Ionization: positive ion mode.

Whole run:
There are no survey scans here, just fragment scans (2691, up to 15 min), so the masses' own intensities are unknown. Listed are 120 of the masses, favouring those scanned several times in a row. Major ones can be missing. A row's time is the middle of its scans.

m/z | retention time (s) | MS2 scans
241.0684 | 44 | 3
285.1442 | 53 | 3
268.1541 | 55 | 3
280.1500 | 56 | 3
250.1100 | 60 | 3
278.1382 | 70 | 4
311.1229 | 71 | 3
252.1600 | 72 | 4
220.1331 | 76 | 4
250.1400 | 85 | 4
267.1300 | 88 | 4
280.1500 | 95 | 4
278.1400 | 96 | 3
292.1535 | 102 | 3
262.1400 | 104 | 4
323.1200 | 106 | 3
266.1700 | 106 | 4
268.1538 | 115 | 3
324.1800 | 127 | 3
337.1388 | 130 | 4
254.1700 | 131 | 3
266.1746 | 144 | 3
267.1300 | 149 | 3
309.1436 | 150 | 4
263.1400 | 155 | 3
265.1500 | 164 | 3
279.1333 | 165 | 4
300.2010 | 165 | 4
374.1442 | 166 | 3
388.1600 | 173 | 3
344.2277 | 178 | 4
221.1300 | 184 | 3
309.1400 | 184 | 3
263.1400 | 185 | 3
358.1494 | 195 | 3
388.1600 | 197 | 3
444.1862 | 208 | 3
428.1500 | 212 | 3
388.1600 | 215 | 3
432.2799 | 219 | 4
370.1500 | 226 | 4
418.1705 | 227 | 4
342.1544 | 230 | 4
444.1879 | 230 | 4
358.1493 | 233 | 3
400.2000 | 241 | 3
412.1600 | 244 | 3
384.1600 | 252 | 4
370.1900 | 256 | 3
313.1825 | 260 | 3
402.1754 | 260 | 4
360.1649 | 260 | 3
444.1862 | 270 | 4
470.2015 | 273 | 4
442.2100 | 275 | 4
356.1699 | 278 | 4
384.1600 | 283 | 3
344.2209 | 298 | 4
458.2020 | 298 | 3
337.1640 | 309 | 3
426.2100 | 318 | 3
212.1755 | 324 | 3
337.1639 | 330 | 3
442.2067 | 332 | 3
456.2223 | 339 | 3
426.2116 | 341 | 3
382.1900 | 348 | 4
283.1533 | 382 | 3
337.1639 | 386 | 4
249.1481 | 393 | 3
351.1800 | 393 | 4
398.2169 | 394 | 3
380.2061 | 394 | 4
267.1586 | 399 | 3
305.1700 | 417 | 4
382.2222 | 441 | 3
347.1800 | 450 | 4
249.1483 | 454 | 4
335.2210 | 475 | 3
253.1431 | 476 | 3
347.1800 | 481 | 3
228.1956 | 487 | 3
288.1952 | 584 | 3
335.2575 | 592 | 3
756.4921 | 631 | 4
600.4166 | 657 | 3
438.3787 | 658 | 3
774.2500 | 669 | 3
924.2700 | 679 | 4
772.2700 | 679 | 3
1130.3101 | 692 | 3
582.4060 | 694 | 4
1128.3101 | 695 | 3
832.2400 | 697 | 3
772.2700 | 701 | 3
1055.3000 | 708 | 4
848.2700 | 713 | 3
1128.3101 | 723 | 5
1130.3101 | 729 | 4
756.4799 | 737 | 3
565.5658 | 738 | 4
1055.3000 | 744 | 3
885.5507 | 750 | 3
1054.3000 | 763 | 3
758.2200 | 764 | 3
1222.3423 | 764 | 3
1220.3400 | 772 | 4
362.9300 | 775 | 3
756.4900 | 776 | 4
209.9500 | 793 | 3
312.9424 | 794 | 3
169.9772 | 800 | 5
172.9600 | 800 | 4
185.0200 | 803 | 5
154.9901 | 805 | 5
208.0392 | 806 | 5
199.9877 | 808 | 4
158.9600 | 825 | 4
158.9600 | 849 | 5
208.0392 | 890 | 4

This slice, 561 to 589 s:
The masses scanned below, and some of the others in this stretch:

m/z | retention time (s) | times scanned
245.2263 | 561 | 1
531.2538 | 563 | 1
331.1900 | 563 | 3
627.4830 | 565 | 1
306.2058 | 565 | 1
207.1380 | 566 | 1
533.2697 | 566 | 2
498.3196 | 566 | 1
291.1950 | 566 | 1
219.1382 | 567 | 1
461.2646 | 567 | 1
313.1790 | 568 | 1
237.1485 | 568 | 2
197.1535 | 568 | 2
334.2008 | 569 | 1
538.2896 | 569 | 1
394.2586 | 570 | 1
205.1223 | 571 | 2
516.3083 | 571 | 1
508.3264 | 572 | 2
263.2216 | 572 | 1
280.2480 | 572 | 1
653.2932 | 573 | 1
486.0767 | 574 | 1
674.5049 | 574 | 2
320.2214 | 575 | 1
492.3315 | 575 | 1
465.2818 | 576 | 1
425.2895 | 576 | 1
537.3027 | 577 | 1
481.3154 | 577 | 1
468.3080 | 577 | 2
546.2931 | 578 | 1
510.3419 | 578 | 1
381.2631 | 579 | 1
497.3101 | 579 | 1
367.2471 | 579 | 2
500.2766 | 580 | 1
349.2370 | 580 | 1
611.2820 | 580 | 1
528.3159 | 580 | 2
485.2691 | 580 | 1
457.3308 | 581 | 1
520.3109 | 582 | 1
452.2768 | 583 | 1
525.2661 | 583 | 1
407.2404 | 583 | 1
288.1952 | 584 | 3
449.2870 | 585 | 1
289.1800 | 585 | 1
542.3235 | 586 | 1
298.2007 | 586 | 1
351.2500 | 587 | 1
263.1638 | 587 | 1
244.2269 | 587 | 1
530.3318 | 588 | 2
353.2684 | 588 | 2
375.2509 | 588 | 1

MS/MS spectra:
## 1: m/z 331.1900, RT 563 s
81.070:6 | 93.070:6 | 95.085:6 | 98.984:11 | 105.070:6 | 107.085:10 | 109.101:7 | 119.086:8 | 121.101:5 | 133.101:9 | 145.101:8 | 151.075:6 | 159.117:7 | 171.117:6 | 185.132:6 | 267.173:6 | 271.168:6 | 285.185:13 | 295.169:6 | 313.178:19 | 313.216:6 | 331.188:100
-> Ion formula C20H27O4+; adduct and structure open.
Peak formulas, by exact mass:
81.070: C6H9+
93.070: C7H9+
95.085: C7H11+
105.070: C8H9+
107.085: C8H11+
109.101: C8H13+
119.086: C9H11+
151.075: C9H11O2+
159.117: C12H15+
171.117: C13H15+
185.132: C14H17+
267.173: C19H23O+
271.168: C18H23O2+
285.185: C19H25O2+
295.169: C20H23O2+
313.178: C20H25O3+
331.188: precursor

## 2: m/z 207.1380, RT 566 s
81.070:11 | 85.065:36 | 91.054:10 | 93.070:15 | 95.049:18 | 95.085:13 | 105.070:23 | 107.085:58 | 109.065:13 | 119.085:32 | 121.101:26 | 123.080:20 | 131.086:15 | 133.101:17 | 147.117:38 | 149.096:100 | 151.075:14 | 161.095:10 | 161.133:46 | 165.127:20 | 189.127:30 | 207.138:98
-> Ion formula C13H19O2+; adduct and structure open.
Peak formulas, by exact mass:
81.070: C6H9+
85.065: C5H9O+
91.054: C7H7+
93.070: C7H9+
95.049: C6H7O+
95.085: C7H11+
105.070: C8H9+
107.085: C8H11+
109.065: C7H9O+
119.085: C9H11+
123.080: C8H11O+
131.086: C10H11+
147.117: C11H15+
149.096: C10H13O+
151.075: C9H11O2+
161.095: C11H13O+
161.133: C12H17+
165.127: C11H17O+
189.127: C13H17O+
207.138: precursor

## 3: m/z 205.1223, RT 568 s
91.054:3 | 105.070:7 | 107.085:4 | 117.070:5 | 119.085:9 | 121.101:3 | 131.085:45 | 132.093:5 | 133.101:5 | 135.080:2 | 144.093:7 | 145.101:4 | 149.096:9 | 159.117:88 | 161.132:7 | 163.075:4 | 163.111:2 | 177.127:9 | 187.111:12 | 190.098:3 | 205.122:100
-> Ion formula C13H17O2+; adduct and structure open.
Peak formulas, by exact mass:
105.070: C8H9+
107.085: C8H11+
117.070: C9H9+
119.085: C9H11+
131.085: C10H11+
149.096: C10H13O+
159.117: C12H15+
161.132: C12H17+
163.075: C10H11O2+
177.127: C12H17O+
187.111: C13H15O+
205.122: precursor

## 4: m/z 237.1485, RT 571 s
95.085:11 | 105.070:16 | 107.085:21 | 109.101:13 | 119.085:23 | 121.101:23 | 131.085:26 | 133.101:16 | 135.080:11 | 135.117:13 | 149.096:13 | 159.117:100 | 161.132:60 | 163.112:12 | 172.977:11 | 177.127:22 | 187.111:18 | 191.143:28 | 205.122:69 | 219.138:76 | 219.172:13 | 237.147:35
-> Ion formula C14H21O3+; adduct and structure open.
Peak formulas, by exact mass:
95.085: C7H11+
105.070: C8H9+
107.085: C8H11+
109.101: C8H13+
119.085: C9H11+
131.085: C10H11+
135.080: C9H11O+
135.117: C10H15+
149.096: C10H13O+
159.117: C12H15+
161.132: C12H17+
163.112: C11H15O+
177.127: C12H17O+
187.111: C13H15O+
191.143: C13H19O+
205.122: C13H17O2+
219.138: C14H19O2+
237.147: precursor

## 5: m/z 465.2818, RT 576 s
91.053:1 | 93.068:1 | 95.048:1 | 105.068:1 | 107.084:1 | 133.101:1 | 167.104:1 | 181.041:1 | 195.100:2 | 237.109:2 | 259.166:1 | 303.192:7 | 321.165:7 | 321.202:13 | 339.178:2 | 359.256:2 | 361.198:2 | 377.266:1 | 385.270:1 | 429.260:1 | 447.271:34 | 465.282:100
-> Likely formula C24H42O7 ([M+Na]+, ion C24H42NaO7+).
Peak formulas, by exact mass:
195.100: C9H16NaO3+
237.109: C11H18NaO4+
303.192: C17H28NaO3+
339.178: C16H28NaO6+
359.256: C21H36NaO3+
361.198: C19H30NaO5+
447.271: C24H40NaO6+
465.282: precursor

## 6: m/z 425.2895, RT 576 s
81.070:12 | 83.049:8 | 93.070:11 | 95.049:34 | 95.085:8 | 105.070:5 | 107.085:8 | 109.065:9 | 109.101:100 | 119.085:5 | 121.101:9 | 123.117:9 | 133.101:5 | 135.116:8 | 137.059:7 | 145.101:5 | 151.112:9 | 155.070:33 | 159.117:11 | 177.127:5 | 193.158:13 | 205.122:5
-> Ion formula C24H41O6+; adduct and structure open.
Peak formulas, by exact mass:
81.070: C6H9+
83.049: C5H7O+
93.070: C7H9+
95.049: C6H7O+
95.085: C7H11+
105.070: C8H9+
107.085: C8H11+
109.065: C7H9O+
109.101: C8H13+
119.085: C9H11+
123.117: C9H15+
135.116: C10H15+
137.059: C8H9O2+
151.112: C10H15O+
155.070: C8H11O3+
159.117: C12H15+
177.127: C12H17O+
193.158: C13H21O+
205.122: C13H17O2+

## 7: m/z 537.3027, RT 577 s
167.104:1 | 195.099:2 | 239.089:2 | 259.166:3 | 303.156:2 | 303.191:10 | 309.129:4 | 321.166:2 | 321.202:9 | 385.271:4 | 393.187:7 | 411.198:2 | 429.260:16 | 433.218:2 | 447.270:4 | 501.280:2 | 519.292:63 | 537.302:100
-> Likely formula C27H46O9 ([M+Na]+, ion C27H46NaO9+).
Peak formulas, by exact mass:
259.166: C15H24NaO2+
309.129: C14H22NaO6+
385.271: C23H38NaO3+
393.187: C19H30NaO7+
429.260: C24H38NaO5+
447.270: C24H40NaO6+
519.292: C27H44NaO8+
537.302: precursor

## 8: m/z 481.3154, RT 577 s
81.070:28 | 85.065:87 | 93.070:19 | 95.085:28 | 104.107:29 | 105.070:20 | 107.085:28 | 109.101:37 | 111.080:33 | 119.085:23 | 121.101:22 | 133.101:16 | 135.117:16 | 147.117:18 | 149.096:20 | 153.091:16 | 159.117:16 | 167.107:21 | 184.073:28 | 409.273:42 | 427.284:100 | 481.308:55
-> Neutral losses: 3 H2O to 427.284. Low-mass fragments fit 167.107 C10H15O2+, 159.117 C12H15+, 153.091 C9H13O2+, 149.096 C10H13O+, 147.117 C11H15+, 135.117 C10H15+, 119.085 C9H11+, 111.080 C7H11O+, 109.101 C8H13+, 107.085 C8H11+, 105.070 C8H9+, 104.107 C5H14NO+, 95.085 C7H11+, 93.070 C7H9+, 85.065 C5H9O+, 81.070 C6H9+. No formula scored well. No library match.

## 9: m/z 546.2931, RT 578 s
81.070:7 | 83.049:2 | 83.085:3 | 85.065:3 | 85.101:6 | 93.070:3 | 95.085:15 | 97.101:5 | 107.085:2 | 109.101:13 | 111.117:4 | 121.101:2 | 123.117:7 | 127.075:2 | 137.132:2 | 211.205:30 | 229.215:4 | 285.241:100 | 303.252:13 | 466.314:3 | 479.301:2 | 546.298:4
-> A weak lead: SQMG 14:0, C23H44O11S, [M+NH4]+.
Peak formulas, by exact mass:
81.070: C6H9+
85.101: C6H13+
95.085: C7H11+
97.101: C7H13+
109.101: C8H13+
111.117: C8H15+
123.117: C9H15+
211.205: C14H27O+
285.241: C17H33O3+
303.252: C17H35O4+
546.298: precursor

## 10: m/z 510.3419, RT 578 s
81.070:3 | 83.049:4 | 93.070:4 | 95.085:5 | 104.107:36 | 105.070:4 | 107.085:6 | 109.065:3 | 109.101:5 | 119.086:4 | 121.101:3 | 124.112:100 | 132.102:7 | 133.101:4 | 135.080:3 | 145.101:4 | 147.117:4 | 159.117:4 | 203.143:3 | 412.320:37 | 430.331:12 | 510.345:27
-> Likely LDGCC 18:4, CCC=CCC=CCC=CCC=CCCCCC(=O)OCC(O)COC(OCC[N+](C)(C)C)C(=O)[O-] or a close isomer (C28H47NO7, [M+H]+).
Peak formulas, by exact mass:
95.085: C7H11+
104.107: C5H14NO+
107.085: C8H11+
109.101: C8H13+
124.112: C8H14N+
132.102: C6H14NO2+
412.320: C27H42NO2+
430.331: C27H44NO3+
510.345: precursor

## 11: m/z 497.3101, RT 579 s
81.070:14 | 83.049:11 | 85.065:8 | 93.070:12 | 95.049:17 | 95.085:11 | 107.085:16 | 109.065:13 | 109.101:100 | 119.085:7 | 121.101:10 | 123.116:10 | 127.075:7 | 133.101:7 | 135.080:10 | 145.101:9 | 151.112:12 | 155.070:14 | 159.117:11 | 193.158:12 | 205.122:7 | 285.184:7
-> Likely formula C27H44O8 ([M+H]+, ion C27H45O8+).
Peak formulas, by exact mass:
81.070: C6H9+
83.049: C5H7O+
85.065: C5H9O+
93.070: C7H9+
95.049: C6H7O+
95.085: C7H11+
107.085: C8H11+
109.065: C7H9O+
109.101: C8H13+
119.085: C9H11+
123.116: C9H15+
127.075: C7H11O2+
135.080: C9H11O+
151.112: C10H15O+
155.070: C8H11O3+
159.117: C12H15+
193.158: C13H21O+
205.122: C13H17O2+

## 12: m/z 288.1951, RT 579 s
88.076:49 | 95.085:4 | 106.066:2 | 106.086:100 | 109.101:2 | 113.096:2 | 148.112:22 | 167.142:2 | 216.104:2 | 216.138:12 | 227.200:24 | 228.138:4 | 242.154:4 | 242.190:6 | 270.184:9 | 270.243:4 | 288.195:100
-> Ion formula C18H26NO2+; adduct and structure open.
Peak formulas, by exact mass:
88.076: C4H10NO+
95.085: C7H11+
106.086: C4H12NO2+
148.112: C10H14N+
216.138: C14H18NO+
228.138: C15H18NO+
242.190: C17H24N+
270.184: C18H24NO+
288.195: precursor

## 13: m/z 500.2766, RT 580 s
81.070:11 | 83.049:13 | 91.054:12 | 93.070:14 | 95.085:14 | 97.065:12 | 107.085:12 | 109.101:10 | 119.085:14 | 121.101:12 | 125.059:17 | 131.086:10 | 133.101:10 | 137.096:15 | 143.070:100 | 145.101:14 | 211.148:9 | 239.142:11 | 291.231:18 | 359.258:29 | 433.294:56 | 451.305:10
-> Tentative composition C25H43NO7P+.
Peak formulas, by exact mass:
81.070: C6H9+
83.049: C5H7O+
91.054: C7H7+
93.070: C7H9+
95.085: C7H11+
97.065: C6H9O+
107.085: C8H11+
109.101: C8H13+
119.085: C9H11+
125.059: C7H9O2+
131.086: C10H11+
137.096: C9H13O+
143.070: C7H11O3+
211.148: C16H19+
239.142: C17H19O+
291.231: C19H31O2+
359.258: C23H35O3+

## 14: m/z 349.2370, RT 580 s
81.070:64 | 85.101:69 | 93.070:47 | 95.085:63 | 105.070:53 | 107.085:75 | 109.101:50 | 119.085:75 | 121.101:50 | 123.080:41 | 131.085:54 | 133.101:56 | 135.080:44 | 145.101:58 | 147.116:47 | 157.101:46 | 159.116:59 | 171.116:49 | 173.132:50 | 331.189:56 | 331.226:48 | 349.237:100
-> Ion formula C21H33O4+; adduct and structure open.
Peak formulas, by exact mass:
81.070: C6H9+
85.101: C6H13+
93.070: C7H9+
95.085: C7H11+
105.070: C8H9+
107.085: C8H11+
109.101: C8H13+
119.085: C9H11+
123.080: C8H11O+
131.085: C10H11+
135.080: C9H11O+
147.116: C11H15+
157.101: C12H13+
159.116: C12H15+
171.116: C13H15+
173.132: C13H17+
331.226: C21H31O3+
349.237: precursor

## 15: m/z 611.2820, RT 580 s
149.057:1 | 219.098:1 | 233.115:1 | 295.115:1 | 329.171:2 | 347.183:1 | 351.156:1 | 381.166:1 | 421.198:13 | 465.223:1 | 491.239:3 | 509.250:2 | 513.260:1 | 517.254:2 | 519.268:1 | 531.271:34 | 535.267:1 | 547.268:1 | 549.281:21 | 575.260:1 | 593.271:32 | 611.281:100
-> Likely formula C32H44O10 ([M+Na]+, ion C32H44NaO10+). Likely class: Macrolides and analogues.
Peak formulas, by exact mass:
329.171: C18H26NaO4+
421.198: C24H30NaO5+
491.239: C28H36NaO6+
509.250: C28H38NaO7+
517.254: C30H38NaO6+
531.271: C31H40NaO6+
549.281: C31H42NaO7+
593.271: C32H42NaO9+
611.281: precursor

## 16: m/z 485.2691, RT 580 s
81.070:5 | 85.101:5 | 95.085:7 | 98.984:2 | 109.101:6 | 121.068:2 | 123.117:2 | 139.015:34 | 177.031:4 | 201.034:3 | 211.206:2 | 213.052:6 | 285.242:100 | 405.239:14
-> Low-mass fragments fit 109.101 C8H13+, 95.085 C7H11+. No formula scored well. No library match.

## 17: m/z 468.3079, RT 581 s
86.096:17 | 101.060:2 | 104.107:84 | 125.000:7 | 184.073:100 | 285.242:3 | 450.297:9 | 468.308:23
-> [M+H]+ of LPC 14:0, C22H46NO7P (rule-based lipid annotation).
Peak formulas, by exact mass:
86.096: C5H12N+
104.107: C5H14NO+
125.000: C2H6O4P+
184.073: C5H15NO4P+
450.297: C22H45NO6P+
468.308: precursor

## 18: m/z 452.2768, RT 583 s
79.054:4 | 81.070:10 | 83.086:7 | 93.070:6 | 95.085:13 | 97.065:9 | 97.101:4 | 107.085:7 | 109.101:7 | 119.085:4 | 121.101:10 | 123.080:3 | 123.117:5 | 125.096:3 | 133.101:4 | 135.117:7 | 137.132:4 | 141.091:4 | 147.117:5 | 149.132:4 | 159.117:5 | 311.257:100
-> Level 3: LPE 16:1 | C21H42NO7P | [M+H]+.
Peak formulas, by exact mass:
79.054: C6H7+
81.070: C6H9+
83.086: C6H11+
93.070: C7H9+
95.085: C7H11+
97.065: C6H9O+
107.085: C8H11+
109.101: C8H13+
123.117: C9H15+
135.117: C10H15+
147.117: C11H15+
159.117: C12H15+
311.257: C19H35O3+

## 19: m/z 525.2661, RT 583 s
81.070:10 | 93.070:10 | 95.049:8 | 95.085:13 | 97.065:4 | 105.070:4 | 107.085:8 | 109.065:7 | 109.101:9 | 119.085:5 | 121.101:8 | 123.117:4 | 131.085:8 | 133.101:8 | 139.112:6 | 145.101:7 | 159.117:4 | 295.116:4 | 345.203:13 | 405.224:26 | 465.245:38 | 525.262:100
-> Neutral losses: C2H4O2 to 465.245, C6H12O6 to 345.203. Low-mass fragments fit 159.117 C12H15+, 139.112 C9H15O+, 131.085 C10H11+, 123.117 C9H15+, 119.085 C9H11+, 109.101 C8H13+, 109.065 C7H9O+, 107.085 C8H11+, 105.070 C8H9+, 97.065 C6H9O+, 95.085 C7H11+, 95.049 C6H7O+, 93.070 C7H9+, 81.070 C6H9+. No formula scored well. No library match.

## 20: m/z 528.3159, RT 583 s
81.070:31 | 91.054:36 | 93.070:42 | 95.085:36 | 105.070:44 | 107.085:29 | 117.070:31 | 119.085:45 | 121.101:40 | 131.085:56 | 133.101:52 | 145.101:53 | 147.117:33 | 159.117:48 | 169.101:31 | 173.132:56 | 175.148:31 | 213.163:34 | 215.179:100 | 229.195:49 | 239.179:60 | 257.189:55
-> Tentative composition C27H46NO9+.
Peak formulas, by exact mass:
81.070: C6H9+
91.054: C7H7+
93.070: C7H9+
95.085: C7H11+
105.070: C8H9+
107.085: C8H11+
117.070: C9H9+
119.085: C9H11+
131.085: C10H11+
147.117: C11H15+
159.117: C12H15+
169.101: C13H13+
173.132: C13H17+
175.148: C13H19+
213.163: C16H21+
215.179: C16H23+
229.195: C17H25+
239.179: C18H23+
257.189: C18H25O+

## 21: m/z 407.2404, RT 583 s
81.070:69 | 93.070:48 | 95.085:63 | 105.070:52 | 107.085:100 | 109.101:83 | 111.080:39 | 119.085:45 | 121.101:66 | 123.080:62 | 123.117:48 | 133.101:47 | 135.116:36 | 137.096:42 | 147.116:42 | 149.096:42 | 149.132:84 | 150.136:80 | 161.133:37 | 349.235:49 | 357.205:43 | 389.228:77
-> Neutral losses: H2O to 389.228. Low-mass fragments fit 149.132 C11H17+, 149.096 C10H13O+, 147.116 C11H15+, 137.096 C9H13O+, 135.116 C10H15+, 123.117 C9H15+, 123.080 C8H11O+, 119.085 C9H11+, 111.080 C7H11O+, 109.101 C8H13+, 107.085 C8H11+, 105.070 C8H9+, 95.085 C7H11+, 93.070 C7H9+, 81.070 C6H9+. Formula candidates: C21H36NaO6+, score 0.38. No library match.

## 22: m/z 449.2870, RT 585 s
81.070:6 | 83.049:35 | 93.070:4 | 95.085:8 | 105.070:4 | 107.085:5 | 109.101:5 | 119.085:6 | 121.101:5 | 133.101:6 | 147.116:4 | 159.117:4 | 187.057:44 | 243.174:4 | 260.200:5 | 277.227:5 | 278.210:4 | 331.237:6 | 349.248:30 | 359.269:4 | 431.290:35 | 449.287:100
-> Tentative composition C24H42NaO6+. Another ion of the same compound would help confirm this.
Peak formulas, by exact mass:
81.070: C6H9+
83.049: C5H7O+
93.070: C7H9+
95.085: C7H11+
105.070: C8H9+
107.085: C8H11+
109.101: C8H13+
119.085: C9H11+
147.116: C11H15+
159.117: C12H15+
187.057: C6H12NaO5+
243.174: C17H23O+
449.287: precursor

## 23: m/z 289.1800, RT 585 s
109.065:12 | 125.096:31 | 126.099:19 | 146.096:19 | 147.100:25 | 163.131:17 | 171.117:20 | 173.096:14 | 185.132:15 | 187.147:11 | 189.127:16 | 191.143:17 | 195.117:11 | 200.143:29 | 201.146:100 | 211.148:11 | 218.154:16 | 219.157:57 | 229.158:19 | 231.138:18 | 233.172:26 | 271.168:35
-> Neutral losses: H2O to 271.168, C2H4O2 to 229.158. Low-mass fragments fit 171.117 C13H15+, 125.096 C8H13O+, 109.065 C7H9O+. No formula scored well. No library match.

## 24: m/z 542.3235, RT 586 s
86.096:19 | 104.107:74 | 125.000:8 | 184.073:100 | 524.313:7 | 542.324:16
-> [M+H]+ of LPC 20:5, C28H48NO7P (rule-based lipid annotation).
Peak formulas, by exact mass:
86.096: C5H12N+
104.107: C5H14NO+
125.000: C2H6O4P+
184.073: C5H15NO4P+
524.313: C28H47NO6P+
542.324: precursor

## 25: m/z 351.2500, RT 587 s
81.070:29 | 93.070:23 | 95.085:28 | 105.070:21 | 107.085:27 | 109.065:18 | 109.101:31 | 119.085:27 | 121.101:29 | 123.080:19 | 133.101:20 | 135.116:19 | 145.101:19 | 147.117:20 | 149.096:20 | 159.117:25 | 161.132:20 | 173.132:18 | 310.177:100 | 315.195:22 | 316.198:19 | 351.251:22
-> Tentative composition C21H35O4+.
Peak formulas, by exact mass:
81.070: C6H9+
93.070: C7H9+
95.085: C7H11+
105.070: C8H9+
107.085: C8H11+
109.065: C7H9O+
109.101: C8H13+
119.085: C9H11+
123.080: C8H11O+
135.116: C10H15+
147.117: C11H15+
149.096: C10H13O+
159.117: C12H15+
161.132: C12H17+
173.132: C13H17+
351.251: precursor

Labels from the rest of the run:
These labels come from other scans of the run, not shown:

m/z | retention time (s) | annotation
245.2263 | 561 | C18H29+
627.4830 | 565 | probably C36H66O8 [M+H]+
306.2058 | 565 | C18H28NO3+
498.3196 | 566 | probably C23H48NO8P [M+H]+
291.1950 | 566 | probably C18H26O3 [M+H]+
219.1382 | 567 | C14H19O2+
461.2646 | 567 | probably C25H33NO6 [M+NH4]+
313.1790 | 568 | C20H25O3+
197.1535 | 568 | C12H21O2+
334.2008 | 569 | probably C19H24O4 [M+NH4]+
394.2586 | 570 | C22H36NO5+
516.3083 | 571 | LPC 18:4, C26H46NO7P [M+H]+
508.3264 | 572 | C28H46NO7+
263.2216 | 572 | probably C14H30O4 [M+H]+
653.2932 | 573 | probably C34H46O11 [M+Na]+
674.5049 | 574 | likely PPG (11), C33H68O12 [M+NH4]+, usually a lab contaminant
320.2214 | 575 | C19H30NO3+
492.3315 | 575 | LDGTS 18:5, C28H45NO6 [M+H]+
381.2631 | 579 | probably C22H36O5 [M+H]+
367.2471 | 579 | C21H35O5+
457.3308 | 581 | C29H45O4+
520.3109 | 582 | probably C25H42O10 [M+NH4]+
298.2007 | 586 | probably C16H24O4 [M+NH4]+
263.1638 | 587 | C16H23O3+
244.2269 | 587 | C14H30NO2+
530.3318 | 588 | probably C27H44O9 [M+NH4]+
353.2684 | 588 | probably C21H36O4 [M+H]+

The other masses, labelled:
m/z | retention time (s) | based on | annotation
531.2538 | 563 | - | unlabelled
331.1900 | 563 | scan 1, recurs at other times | C20H27O4+ (perhaps background, or a peak's tail)
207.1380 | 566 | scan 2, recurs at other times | C13H19O2+ (perhaps background, or a peak's tail)
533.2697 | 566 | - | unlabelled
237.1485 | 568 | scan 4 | C14H21O3+
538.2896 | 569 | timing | probably [M+Na]+ of the molecule that gives 516.3083 (LPC 18:4)
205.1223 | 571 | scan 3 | C13H17O2+
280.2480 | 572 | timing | probably [M+NH4]+ of the molecule that gives 263.2216 (C14H30O4)
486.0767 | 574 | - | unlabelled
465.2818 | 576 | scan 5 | probably C24H42O7 [M+Na]+
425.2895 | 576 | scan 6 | C24H41O6+
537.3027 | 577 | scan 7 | probably C27H46O9 [M+Na]+
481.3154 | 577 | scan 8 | unlabelled
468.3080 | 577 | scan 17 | LPC 14:0, C22H46NO7P [M+H]+
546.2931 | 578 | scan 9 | tentatively SQMG 14:0, C23H44O11S [M+NH4]+
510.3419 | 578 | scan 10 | likely LDGCC 18:4 or an isomer, C28H47NO7 [M+H]+
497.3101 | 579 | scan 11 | probably C27H44O8 [M+H]+
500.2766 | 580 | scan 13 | tentatively C25H43NO7P+
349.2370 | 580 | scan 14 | C21H33O4+
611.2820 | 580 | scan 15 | probably C32H44O10 [M+Na]+
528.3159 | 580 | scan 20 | tentatively C27H46NO9+
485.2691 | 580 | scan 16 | unlabelled
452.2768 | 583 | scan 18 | LPE 16:1, C21H42NO7P [M+H]+
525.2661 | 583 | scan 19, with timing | probably [M+Na]+ of the molecule that gives 520.3109 (C25H42O10)
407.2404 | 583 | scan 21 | unlabelled
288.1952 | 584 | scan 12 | C18H26NO2+
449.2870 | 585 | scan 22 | tentatively C24H42NaO6+
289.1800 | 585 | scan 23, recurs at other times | unlabelled (perhaps background, or a peak's tail)
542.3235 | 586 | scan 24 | LPC 20:5, C28H48NO7P [M+H]+
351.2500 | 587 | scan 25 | tentatively C21H35O4+
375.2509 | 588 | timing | probably [M+Na]+ of the molecule that gives 353.2684 (C21H36O4)

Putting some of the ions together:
- At 571 s, 2 masses probably come from one molecule, LPC 18:4 (C26H46NO7P): 516.3083 [M+H]+ and 538.2896 [M+Na]+.
- At 572 s, 2 masses probably come from one molecule, C14H30O4: 263.2216 [M+H]+ and 280.2480 [M+NH4]+.
- At 582 s, 2 masses probably come from one molecule, C25H42O10: 520.3109 [M+NH4]+ and 525.2661 [M+Na]+.
- At 588 s, 2 masses probably come from one molecule, C21H36O4: 353.2684 [M+H]+ and 375.2509 [M+Na]+.